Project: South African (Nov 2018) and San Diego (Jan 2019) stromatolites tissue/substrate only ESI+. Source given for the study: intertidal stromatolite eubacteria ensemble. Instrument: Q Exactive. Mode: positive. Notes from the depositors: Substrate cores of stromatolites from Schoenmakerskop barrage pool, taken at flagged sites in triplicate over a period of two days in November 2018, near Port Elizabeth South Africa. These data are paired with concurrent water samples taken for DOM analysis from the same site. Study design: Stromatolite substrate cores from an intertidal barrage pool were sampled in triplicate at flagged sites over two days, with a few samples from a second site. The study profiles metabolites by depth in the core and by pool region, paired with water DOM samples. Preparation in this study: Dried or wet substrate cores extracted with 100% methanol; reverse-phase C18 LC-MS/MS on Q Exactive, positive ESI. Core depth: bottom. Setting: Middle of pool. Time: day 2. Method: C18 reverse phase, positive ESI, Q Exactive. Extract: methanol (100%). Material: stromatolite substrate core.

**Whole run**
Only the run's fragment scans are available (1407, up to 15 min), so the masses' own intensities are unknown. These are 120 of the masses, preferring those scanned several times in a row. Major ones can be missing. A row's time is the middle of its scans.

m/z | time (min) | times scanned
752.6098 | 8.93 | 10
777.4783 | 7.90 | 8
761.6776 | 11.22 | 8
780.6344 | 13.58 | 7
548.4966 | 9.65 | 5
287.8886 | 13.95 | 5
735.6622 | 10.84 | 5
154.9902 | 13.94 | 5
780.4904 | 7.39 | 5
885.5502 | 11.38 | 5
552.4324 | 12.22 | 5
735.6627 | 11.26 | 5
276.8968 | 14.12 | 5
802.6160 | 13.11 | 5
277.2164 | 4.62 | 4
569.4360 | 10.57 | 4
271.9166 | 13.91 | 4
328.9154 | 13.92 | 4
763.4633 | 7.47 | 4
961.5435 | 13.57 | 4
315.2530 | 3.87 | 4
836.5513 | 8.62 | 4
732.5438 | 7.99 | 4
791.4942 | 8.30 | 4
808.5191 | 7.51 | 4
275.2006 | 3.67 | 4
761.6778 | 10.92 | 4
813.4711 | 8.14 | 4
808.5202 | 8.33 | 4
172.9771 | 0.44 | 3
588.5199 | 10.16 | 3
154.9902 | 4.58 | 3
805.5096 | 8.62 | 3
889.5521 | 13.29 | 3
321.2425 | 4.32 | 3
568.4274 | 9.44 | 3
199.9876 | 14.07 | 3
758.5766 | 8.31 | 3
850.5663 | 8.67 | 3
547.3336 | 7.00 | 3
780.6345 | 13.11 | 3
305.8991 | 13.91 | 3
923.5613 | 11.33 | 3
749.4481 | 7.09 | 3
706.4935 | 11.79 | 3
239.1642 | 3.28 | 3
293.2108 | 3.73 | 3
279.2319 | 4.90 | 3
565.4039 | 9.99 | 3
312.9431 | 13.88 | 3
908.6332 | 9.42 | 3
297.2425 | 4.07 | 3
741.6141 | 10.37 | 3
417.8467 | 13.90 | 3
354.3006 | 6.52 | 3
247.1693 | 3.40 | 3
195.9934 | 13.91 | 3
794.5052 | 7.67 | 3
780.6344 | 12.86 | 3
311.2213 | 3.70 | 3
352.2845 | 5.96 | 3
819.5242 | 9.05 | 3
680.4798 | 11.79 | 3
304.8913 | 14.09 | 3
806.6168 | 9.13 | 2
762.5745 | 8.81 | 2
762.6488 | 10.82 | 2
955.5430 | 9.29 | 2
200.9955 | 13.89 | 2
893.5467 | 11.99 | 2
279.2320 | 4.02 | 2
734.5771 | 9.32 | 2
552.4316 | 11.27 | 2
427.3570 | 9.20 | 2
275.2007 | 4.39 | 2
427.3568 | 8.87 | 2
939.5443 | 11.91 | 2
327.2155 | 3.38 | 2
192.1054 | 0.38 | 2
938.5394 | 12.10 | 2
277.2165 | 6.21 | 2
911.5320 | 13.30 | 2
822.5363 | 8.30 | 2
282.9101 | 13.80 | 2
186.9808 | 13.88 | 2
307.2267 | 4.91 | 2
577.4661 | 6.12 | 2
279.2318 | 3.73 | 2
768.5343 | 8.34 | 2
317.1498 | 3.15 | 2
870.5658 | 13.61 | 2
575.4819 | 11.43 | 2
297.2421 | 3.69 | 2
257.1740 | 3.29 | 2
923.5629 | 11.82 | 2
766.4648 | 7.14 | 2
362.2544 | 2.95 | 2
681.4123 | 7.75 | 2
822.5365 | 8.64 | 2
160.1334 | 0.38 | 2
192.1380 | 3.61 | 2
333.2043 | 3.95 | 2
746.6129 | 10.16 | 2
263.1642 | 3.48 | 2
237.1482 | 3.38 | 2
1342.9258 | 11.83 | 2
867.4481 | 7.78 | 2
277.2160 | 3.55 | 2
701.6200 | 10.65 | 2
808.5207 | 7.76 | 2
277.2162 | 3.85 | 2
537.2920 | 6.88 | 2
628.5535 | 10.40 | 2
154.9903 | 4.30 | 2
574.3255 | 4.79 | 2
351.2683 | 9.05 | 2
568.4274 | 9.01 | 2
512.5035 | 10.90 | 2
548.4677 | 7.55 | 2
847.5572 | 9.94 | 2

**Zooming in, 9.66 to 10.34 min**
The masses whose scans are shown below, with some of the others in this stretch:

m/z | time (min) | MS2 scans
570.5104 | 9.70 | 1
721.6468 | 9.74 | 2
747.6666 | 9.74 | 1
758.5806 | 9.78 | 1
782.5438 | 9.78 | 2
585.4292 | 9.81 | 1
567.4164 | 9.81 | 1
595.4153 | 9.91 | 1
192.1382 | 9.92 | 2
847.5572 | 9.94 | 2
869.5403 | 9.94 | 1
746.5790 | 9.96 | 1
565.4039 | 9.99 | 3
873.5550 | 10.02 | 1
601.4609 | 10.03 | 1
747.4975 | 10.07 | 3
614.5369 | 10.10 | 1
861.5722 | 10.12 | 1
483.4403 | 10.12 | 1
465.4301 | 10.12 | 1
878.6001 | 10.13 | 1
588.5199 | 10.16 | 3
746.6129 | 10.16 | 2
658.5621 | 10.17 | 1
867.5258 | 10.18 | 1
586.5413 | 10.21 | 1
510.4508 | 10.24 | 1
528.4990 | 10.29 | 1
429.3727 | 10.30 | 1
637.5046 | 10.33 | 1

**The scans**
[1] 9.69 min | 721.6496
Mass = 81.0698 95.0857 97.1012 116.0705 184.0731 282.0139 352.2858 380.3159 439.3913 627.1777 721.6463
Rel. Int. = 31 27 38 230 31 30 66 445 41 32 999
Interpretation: Small ions: 116.0705 C5H10NO2+, 97.1012 C7H13+, 95.0857 C7H11+, 81.0698 C6H9+.

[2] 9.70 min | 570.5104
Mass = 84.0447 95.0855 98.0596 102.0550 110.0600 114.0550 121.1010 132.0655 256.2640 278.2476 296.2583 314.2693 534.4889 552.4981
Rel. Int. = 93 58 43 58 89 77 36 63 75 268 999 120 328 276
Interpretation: Tentatively the lipid Cer 34:1;O4 (C34H67NO5, [M+H]+). (p = 0.82).
Fragment ions:
84.0447 C4H6NO+
95.0855 C7H11+
98.0596 C5H8NO+
102.0550 C4H8NO2+
110.0600 C6H8NO+
114.0550 C5H8NO2+
132.0655 C5H10NO3+
256.2640 C16H34NO+
278.2476 C18H32NO+
296.2583 C18H34NO2+
314.2693 C18H36NO3+
534.4889 C34H64NO3+ loss of 2 H2O
552.4981 C34H66NO4+ loss of H2O

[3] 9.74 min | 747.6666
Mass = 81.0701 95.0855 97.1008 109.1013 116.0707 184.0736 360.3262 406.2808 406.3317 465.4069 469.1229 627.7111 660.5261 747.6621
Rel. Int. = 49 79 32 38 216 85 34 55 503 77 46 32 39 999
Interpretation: Small ions: 116.0707 C5H10NO2+, 109.1013 C8H13+, 97.1008 C7H13+, 95.0855 C7H11+, 81.0701 C6H9+.

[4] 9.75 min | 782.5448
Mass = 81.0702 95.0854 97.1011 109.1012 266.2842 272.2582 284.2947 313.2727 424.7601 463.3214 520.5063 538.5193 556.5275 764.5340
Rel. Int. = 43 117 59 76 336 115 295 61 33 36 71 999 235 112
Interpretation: Losses from the precursor: H2O to 764.5340. Small ions: 109.1012 C8H13+, 97.1011 C7H13+, 95.0854 C7H11+.

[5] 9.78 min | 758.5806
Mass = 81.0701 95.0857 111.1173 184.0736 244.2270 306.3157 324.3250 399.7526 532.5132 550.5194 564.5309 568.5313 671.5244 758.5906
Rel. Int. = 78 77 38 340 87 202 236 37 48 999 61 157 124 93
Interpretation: Small ions: 95.0857 C7H11+, 81.0701 C6H9+.

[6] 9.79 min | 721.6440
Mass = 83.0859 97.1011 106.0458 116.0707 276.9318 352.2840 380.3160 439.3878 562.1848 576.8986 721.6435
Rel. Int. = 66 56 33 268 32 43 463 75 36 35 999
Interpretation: Formula candidates: C44H85N2O5+, score 0.51. Assuming C44H85N2O5+: assigned ions: 439.3878 C26H51N2O3+, 380.3160 C23H42NO3+, 352.2840 C21H38NO3+, 116.0707 C5H10NO2+, 97.1011 C7H13+, 83.0859 C6H11+.

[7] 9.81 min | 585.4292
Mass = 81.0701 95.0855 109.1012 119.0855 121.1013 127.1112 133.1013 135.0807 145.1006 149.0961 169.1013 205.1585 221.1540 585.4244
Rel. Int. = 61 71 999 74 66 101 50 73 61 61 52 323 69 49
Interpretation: C40H57O3+; most likely C40H56O3 as [M+H]+. No structure assigned. (p = 0.90). Likely class: Prenol lipids.
Structure candidates for C40H56O3 [M+H]+, most likely first:
0.08 CC(=O)CCCC(C)(C)C(=O)C=CC(C)=CC=CC(C)=CC=CC=C(C)C=CC=C(C)C=CC12OC1(C)CCCC2(C)C
0.07 CC(C#CC1=C(C)CC(O)CC1(C)C)=CCCC(C)=CC=CC=C(C)C=CC=C(C)C=CC12OC1(C)CC(O)CC2(C)C
0.05 capsanthin, CC(C=CC=C(C)C=CC(=O)C1(C)CC(O)CC1(C)C)=CC=CC=C(C)C=CC=C(C)C=CC1=C(C)CC(O)CC1(C)C
0.80 not listed
Fragment ions:
81.0701 C6H9+
95.0855 C7H11+
109.1012 C8H13+
119.0855 C9H11+
121.1013 C9H13+
127.1112 C8H15O+
133.1013 C10H13+
135.0807 C9H11O+
145.1006 C11H13+
149.0961 C10H13O+
169.1013 C13H13+
205.1585 C14H21O+
221.1540 C14H21O2+
585.4244 precursor

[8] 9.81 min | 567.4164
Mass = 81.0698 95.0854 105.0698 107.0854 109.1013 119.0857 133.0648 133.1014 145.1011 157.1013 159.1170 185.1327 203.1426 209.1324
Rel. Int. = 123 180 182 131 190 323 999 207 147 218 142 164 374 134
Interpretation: C40H55O2+; most likely C40H54O2 as [M+H]+. No structure assigned. (p = 0.93). Likely class: Prenol lipids.
Structure candidates for C40H54O2 [M+H]+, most likely first:
0.17 3'-Hydroxyechinenone, CC(C=CC=C(C)C=CC1=C(C)CC(O)CC1(C)C)=CC=CC=C(C)C=CC=C(C)C=CC1=C(C)C(=O)CCC1(C)C
0.10 4'-hydroxyechinenone, CC(C=CC=C(C)C=CC1=C(C)C(=O)CCC1(C)C)=CC=CC=C(C)C=CC=C(C)C=CC1=C(C)C(O)CCC1(C)C
0.04 CC(C=CC=C(C)C=CC1=C(C)C(=O)CCC1(C)C)=CC=CC=C(C)C=CC=C(C)C=CC1=C(C)CCC(O)C1(C)C
0.69 not listed
Fragment ions:
81.0698 C6H9+
95.0854 C7H11+
105.0698 C8H9+
107.0854 C8H11+
109.1013 C8H13+
119.0857 C9H11+
133.0648 C9H9O+
133.1014 C10H13+
145.1011 C11H13+
157.1013 C12H13+
159.1170 C12H15+
185.1327 C14H17+
203.1426 C14H19O+
209.1324 C16H17+

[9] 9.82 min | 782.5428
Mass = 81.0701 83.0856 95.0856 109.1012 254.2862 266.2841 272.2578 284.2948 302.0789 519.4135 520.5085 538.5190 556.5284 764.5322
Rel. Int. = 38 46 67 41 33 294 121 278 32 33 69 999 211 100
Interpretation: Losses from the precursor: H2O to 764.5322. Small ions: 95.0856 C7H11+.

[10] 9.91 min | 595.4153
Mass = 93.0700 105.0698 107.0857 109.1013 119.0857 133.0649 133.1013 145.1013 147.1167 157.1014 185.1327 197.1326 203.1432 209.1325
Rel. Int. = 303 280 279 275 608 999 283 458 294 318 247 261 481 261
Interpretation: Tentative composition C41H55O3+. (p = 0.58).
Fragment ions:
93.0700 C7H9+
105.0698 C8H9+
107.0857 C8H11+
109.1013 C8H13+
119.0857 C9H11+
133.0649 C9H9O+
133.1013 C10H13+
145.1013 C11H13+
147.1167 C11H15+
157.1014 C12H13+
185.1327 C14H17+
197.1326 C15H17+
203.1432 C14H19O+
209.1325 C16H17+

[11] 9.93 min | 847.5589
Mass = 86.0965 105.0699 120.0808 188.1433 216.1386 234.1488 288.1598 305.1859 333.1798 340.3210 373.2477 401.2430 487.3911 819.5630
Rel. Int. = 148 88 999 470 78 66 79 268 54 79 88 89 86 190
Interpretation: Losses from the precursor: CO to 819.5630. Small ions: 120.0808 C8H10N+, 105.0699 C8H9+, 86.0965 C5H12N+. Often a marker: 120.0808 (phenylalanine immonium); isomers are possible.

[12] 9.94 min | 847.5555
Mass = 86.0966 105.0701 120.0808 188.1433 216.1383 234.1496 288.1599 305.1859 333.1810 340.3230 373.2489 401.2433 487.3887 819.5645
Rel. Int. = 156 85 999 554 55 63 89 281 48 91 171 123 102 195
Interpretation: Small ions: 120.0808 C8H10N+, 105.0701 C8H9+, 86.0966 C5H12N+. Often a marker: 120.0808 (phenylalanine immonium), 86.0966 (leucine or isoleucine immonium); isomers are possible.

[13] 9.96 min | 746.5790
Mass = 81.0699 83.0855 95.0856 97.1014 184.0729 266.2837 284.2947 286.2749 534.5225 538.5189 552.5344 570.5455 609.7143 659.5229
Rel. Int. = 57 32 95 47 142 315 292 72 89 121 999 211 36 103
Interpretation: Losses from the precursor: C6H8O6 to 570.5455. Formula candidates: C41H80NO10+, score 0.67. Top candidate: [M+H]+ of C41H79NO10. Assuming C41H80NO10+: fragments: 570.5455 C35H72NO4+, 552.5344 C35H70NO3+, 538.5189 C34H68NO3+, 534.5225 C35H68NO2+, 286.2749 C17H36NO2+, 284.2947 C18H38NO+, 266.2837 C18H36N+, 97.1014 C7H13+, 95.0856 C7H11+, 81.0699 C6H9+.

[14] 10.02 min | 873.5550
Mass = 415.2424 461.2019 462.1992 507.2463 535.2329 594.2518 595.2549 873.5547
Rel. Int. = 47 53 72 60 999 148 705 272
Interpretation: C54H73N4O6+; most likely C54H72N4O6 as [M+H]+. No structure assigned. (p = 0.83). Likely class: Tetrapyrroles and derivatives.
Fragment ions:
415.2424 C32H31+
461.2019 C34H25N2+
535.2329 C32H31N4O4+
595.2549 C34H35N4O6+
873.5547 precursor

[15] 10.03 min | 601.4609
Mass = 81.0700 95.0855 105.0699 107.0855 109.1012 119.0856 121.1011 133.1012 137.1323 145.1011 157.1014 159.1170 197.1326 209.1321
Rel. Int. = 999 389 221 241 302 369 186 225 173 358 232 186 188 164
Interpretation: Formula candidates: C41H61O3+, score 0.77; C33H65N2O5S+, score 0.11; C34H66O6P+, score 0.10. Top candidate: [M+H]+ of C41H60O3. Assuming C41H61O3+: assigned product ions: 209.1321 C16H17+, 197.1326 C15H17+, 159.1170 C12H15+, 157.1014 C12H13+, 145.1011 C11H13+, 137.1323 C10H17+, 133.1012 C10H13+, 121.1011 C9H13+, 119.0856 C9H11+, 109.1012 C8H13+, 107.0855 C8H11+, 105.0699 C8H9+, 95.0855 C7H11+, 81.0700 C6H9+.

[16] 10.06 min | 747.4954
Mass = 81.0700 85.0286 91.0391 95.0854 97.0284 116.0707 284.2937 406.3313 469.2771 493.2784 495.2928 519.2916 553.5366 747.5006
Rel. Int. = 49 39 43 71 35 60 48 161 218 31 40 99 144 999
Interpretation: Small ions: 116.0707 C5H10NO2+, 97.0284 C5H5O2+, 95.0854 C7H11+, 91.0391 C3H7O3+, 85.0286 C4H5O2+, 81.0700 C6H9+.

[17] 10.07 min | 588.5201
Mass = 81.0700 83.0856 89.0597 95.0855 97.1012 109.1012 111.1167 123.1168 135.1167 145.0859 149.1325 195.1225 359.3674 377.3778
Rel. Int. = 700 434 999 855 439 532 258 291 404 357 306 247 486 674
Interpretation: C34H70NO6+; most likely C34H66O6 as [M+NH4]+. No structure assigned. (p = 0.87). Likely class: Glycerolipids.
Fragment ions:
81.0700 C6H9+
83.0856 C6H11+
95.0855 C7H11+
97.1012 C7H13+
109.1012 C8H13+
111.1167 C8H15+
123.1168 C9H15+
135.1167 C10H15+
145.0859 C7H13O3+
149.1325 C11H17+
195.1225 C8H19O5+

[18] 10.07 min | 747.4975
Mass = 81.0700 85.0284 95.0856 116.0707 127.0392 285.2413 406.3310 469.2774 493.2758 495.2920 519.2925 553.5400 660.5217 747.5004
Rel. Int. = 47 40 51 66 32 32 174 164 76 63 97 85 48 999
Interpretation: Small ions: 127.0392 C6H7O3+, 116.0707 C5H10NO2+, 95.0856 C7H11+, 85.0284 C4H5O2+, 81.0700 C6H9+.

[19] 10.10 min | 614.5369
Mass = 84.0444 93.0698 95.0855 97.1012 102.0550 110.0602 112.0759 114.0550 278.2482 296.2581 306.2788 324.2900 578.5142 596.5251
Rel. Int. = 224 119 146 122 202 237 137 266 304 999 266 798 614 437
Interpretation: Tentatively the lipid Cer 36:1;O5 (C36H71NO6, [M+H]+). (p = 0.81).
Fragment ions:
84.0444 C4H6NO+
93.0698 C7H9+
95.0855 C7H11+
97.1012 C7H13+
102.0550 C4H8NO2+
110.0602 C6H8NO+
112.0759 C6H10NO+
114.0550 C5H8NO2+
278.2482 C18H32NO+
296.2581 C18H34NO2+
306.2788 C20H36NO+
324.2900 C20H38NO2+
578.5142 C36H68NO4+ loss of 2 H2O
596.5251 C36H70NO5+ loss of H2O

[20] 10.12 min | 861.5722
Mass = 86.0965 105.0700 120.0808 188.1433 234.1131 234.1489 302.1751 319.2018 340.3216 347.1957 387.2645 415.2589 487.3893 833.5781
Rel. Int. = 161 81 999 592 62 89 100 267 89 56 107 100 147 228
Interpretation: C50H77N4O8+; most likely C50H76N4O8 as [M+H]+. No structure assigned. (p = 0.82). Likely class: Peptidomimetics.
Fragment ions:
86.0965 C5H12N+
105.0700 C8H9+
120.0808 C8H10N+
188.1433 C13H18N+
234.1131 C13H16NO3+
234.1489 C14H20NO2+
302.1751 C18H24NO3+
319.2018 C18H27N2O3+
340.3216 C21H42NO2+
347.1957 C19H27N2O4+
387.2645 C23H35N2O3+
415.2589 C24H35N2O4+
487.3893 C30H51N2O3+
833.5781 C49H77N4O7+ loss of CO

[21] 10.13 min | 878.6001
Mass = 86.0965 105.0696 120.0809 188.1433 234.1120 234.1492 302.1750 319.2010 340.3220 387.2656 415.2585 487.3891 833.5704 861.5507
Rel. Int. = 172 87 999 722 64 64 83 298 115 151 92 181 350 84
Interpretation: Appears at about the same time as scan 20, and the two masses fit one molecule, C50H76N4O8, as [M+H]+ there and [M+NH4]+ here. That would make the ion C50H80N5O8+.
Fragment ions:
86.0965 C5H12N+
105.0696 C8H9+
120.0809 C8H10N+
188.1433 C13H18N+
234.1120 C13H16NO3+
234.1492 C14H20NO2+
302.1750 C18H24NO3+
319.2010 C18H27N2O3+
340.3220 C21H42NO2+
387.2656 C23H35N2O3+
415.2585 C24H35N2O4+
487.3891 C30H51N2O3+

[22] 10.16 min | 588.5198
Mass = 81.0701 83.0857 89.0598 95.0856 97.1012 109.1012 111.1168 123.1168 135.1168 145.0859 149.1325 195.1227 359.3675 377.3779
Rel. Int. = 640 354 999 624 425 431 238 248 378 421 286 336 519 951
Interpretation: C34H70NO6+; most likely C34H66O6 as [M+NH4]+. No structure assigned. (p = 0.87). Likely class: Glycerolipids.
Fragment ions:
81.0701 C6H9+
83.0857 C6H11+
95.0856 C7H11+
97.1012 C7H13+
109.1012 C8H13+
111.1168 C8H15+
123.1168 C9H15+
135.1168 C10H15+
145.0859 C7H13O3+
149.1325 C11H17+
195.1227 C8H19O5+

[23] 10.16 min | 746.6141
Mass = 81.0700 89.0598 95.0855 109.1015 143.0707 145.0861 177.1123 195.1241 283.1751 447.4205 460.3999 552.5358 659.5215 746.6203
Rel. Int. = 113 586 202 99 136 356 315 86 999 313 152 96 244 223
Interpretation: Tentative composition C42H84NO9+. (p = 0.63).
Fragment ions:
81.0700 C6H9+
95.0855 C7H11+
109.1015 C8H13+
143.0707 C7H11O3+
145.0861 C7H13O3+
283.1751 C12H27O7+
460.3999 C26H54NO5+
552.5358 C35H70NO3+ loss of C7H14O6
746.6203 precursor

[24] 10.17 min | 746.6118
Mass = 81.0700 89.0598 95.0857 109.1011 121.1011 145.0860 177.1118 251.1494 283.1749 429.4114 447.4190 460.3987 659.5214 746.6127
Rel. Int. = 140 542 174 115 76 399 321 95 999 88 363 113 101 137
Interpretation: Tentative composition C42H84NO9+. (p = 0.63).
Fragment ions:
81.0700 C6H9+
95.0857 C7H11+
109.1011 C8H13+
121.1011 C9H13+
145.0860 C7H13O3+
251.1494 C11H23O6+
283.1749 C12H27O7+
460.3987 C26H54NO5+
746.6127 precursor

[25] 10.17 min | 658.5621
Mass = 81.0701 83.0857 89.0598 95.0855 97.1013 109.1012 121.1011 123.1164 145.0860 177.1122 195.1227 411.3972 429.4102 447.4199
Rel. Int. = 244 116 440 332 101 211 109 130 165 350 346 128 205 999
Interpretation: C38H76NO7+; most likely C38H72O7 as [M+NH4]+. No structure assigned. (p = 0.74).
Fragment ions:
81.0701 C6H9+
83.0857 C6H11+
95.0855 C7H11+
97.1013 C7H13+
109.1012 C8H13+
121.1011 C9H13+
123.1164 C9H15+
145.0860 C7H13O3+
195.1227 C8H19O5+

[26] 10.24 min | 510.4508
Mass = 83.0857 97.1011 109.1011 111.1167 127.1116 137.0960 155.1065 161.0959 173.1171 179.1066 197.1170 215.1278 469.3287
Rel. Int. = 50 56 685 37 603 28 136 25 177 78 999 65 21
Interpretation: Formula only (level 4): ion C31H60NO4+; adduct uncertain.
Fragment ions:
83.0857 C6H11+
97.1011 C7H13+
109.1011 C8H13+
127.1116 C8H15O+
155.1065 C9H15O2+
173.1171 C9H17O3+
179.1066 C11H15O2+
197.1170 C11H17O3+
215.1278 C11H19O4+

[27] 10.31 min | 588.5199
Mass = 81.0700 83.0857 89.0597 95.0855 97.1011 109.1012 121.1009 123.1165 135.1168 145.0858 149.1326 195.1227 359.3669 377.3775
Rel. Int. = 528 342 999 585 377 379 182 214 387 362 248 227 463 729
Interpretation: C34H70NO6+; most likely C34H66O6 as [M+NH4]+. No structure assigned. (p = 0.87). Likely class: Glycerolipids.
Fragment ions:
81.0700 C6H9+
83.0857 C6H11+
95.0855 C7H11+
97.1011 C7H13+
109.1012 C8H13+
121.1009 C9H13+
123.1165 C9H15+
135.1168 C10H15+
145.0858 C7H13O3+
149.1326 C11H17+
195.1227 C8H19O5+

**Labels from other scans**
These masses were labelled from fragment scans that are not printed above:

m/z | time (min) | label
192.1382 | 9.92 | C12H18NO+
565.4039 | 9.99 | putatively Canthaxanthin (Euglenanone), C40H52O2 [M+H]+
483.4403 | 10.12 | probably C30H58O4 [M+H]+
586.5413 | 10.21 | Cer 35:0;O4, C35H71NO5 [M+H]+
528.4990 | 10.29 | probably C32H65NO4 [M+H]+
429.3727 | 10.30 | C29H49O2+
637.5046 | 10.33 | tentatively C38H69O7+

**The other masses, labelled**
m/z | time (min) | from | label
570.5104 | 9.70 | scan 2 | tentatively Cer 34:1;O4, C34H67NO5 [M+H]+
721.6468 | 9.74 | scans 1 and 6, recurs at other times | unlabelled (perhaps background, or a peak's tail)
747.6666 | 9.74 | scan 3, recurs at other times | unlabelled (perhaps background, or a peak's tail)
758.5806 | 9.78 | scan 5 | unlabelled
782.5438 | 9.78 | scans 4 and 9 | unlabelled
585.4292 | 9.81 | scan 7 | probably C40H56O3 [M+H]+
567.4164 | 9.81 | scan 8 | probably C40H54O2 [M+H]+
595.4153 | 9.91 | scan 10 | tentatively C41H55O3+
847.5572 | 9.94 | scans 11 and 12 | unlabelled
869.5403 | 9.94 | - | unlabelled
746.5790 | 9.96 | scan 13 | unlabelled
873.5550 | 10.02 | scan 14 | probably C54H72N4O6 [M+H]+
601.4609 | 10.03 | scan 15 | unlabelled
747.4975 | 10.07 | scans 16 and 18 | unlabelled
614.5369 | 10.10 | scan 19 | tentatively Cer 36:1;O5, C36H71NO6 [M+H]+
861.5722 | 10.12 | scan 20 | probably C50H76N4O8 [M+H]+
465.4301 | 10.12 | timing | probably [M+H-H2O]+ of the molecule that gives 483.4403 (C30H58O4)
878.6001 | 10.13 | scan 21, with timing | probably [M+NH4]+ of the molecule that gives 861.5722 (C50H76N4O8)
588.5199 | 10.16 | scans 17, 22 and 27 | probably C34H66O6 [M+NH4]+
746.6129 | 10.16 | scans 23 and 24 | tentatively C42H84NO9+
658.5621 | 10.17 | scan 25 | probably C38H72O7 [M+NH4]+
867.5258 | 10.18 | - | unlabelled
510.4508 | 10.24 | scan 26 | C31H60NO4+

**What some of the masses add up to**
- At 10.12 min, 2 masses probably come from one molecule, C50H76N4O8: 861.5722 [M+H]+ and 878.6001 [M+NH4]+.
- At 10.12 min, 2 masses probably come from one molecule, C30H58O4: 483.4403 [M+H]+ and 465.4301 [M+H-H2O]+.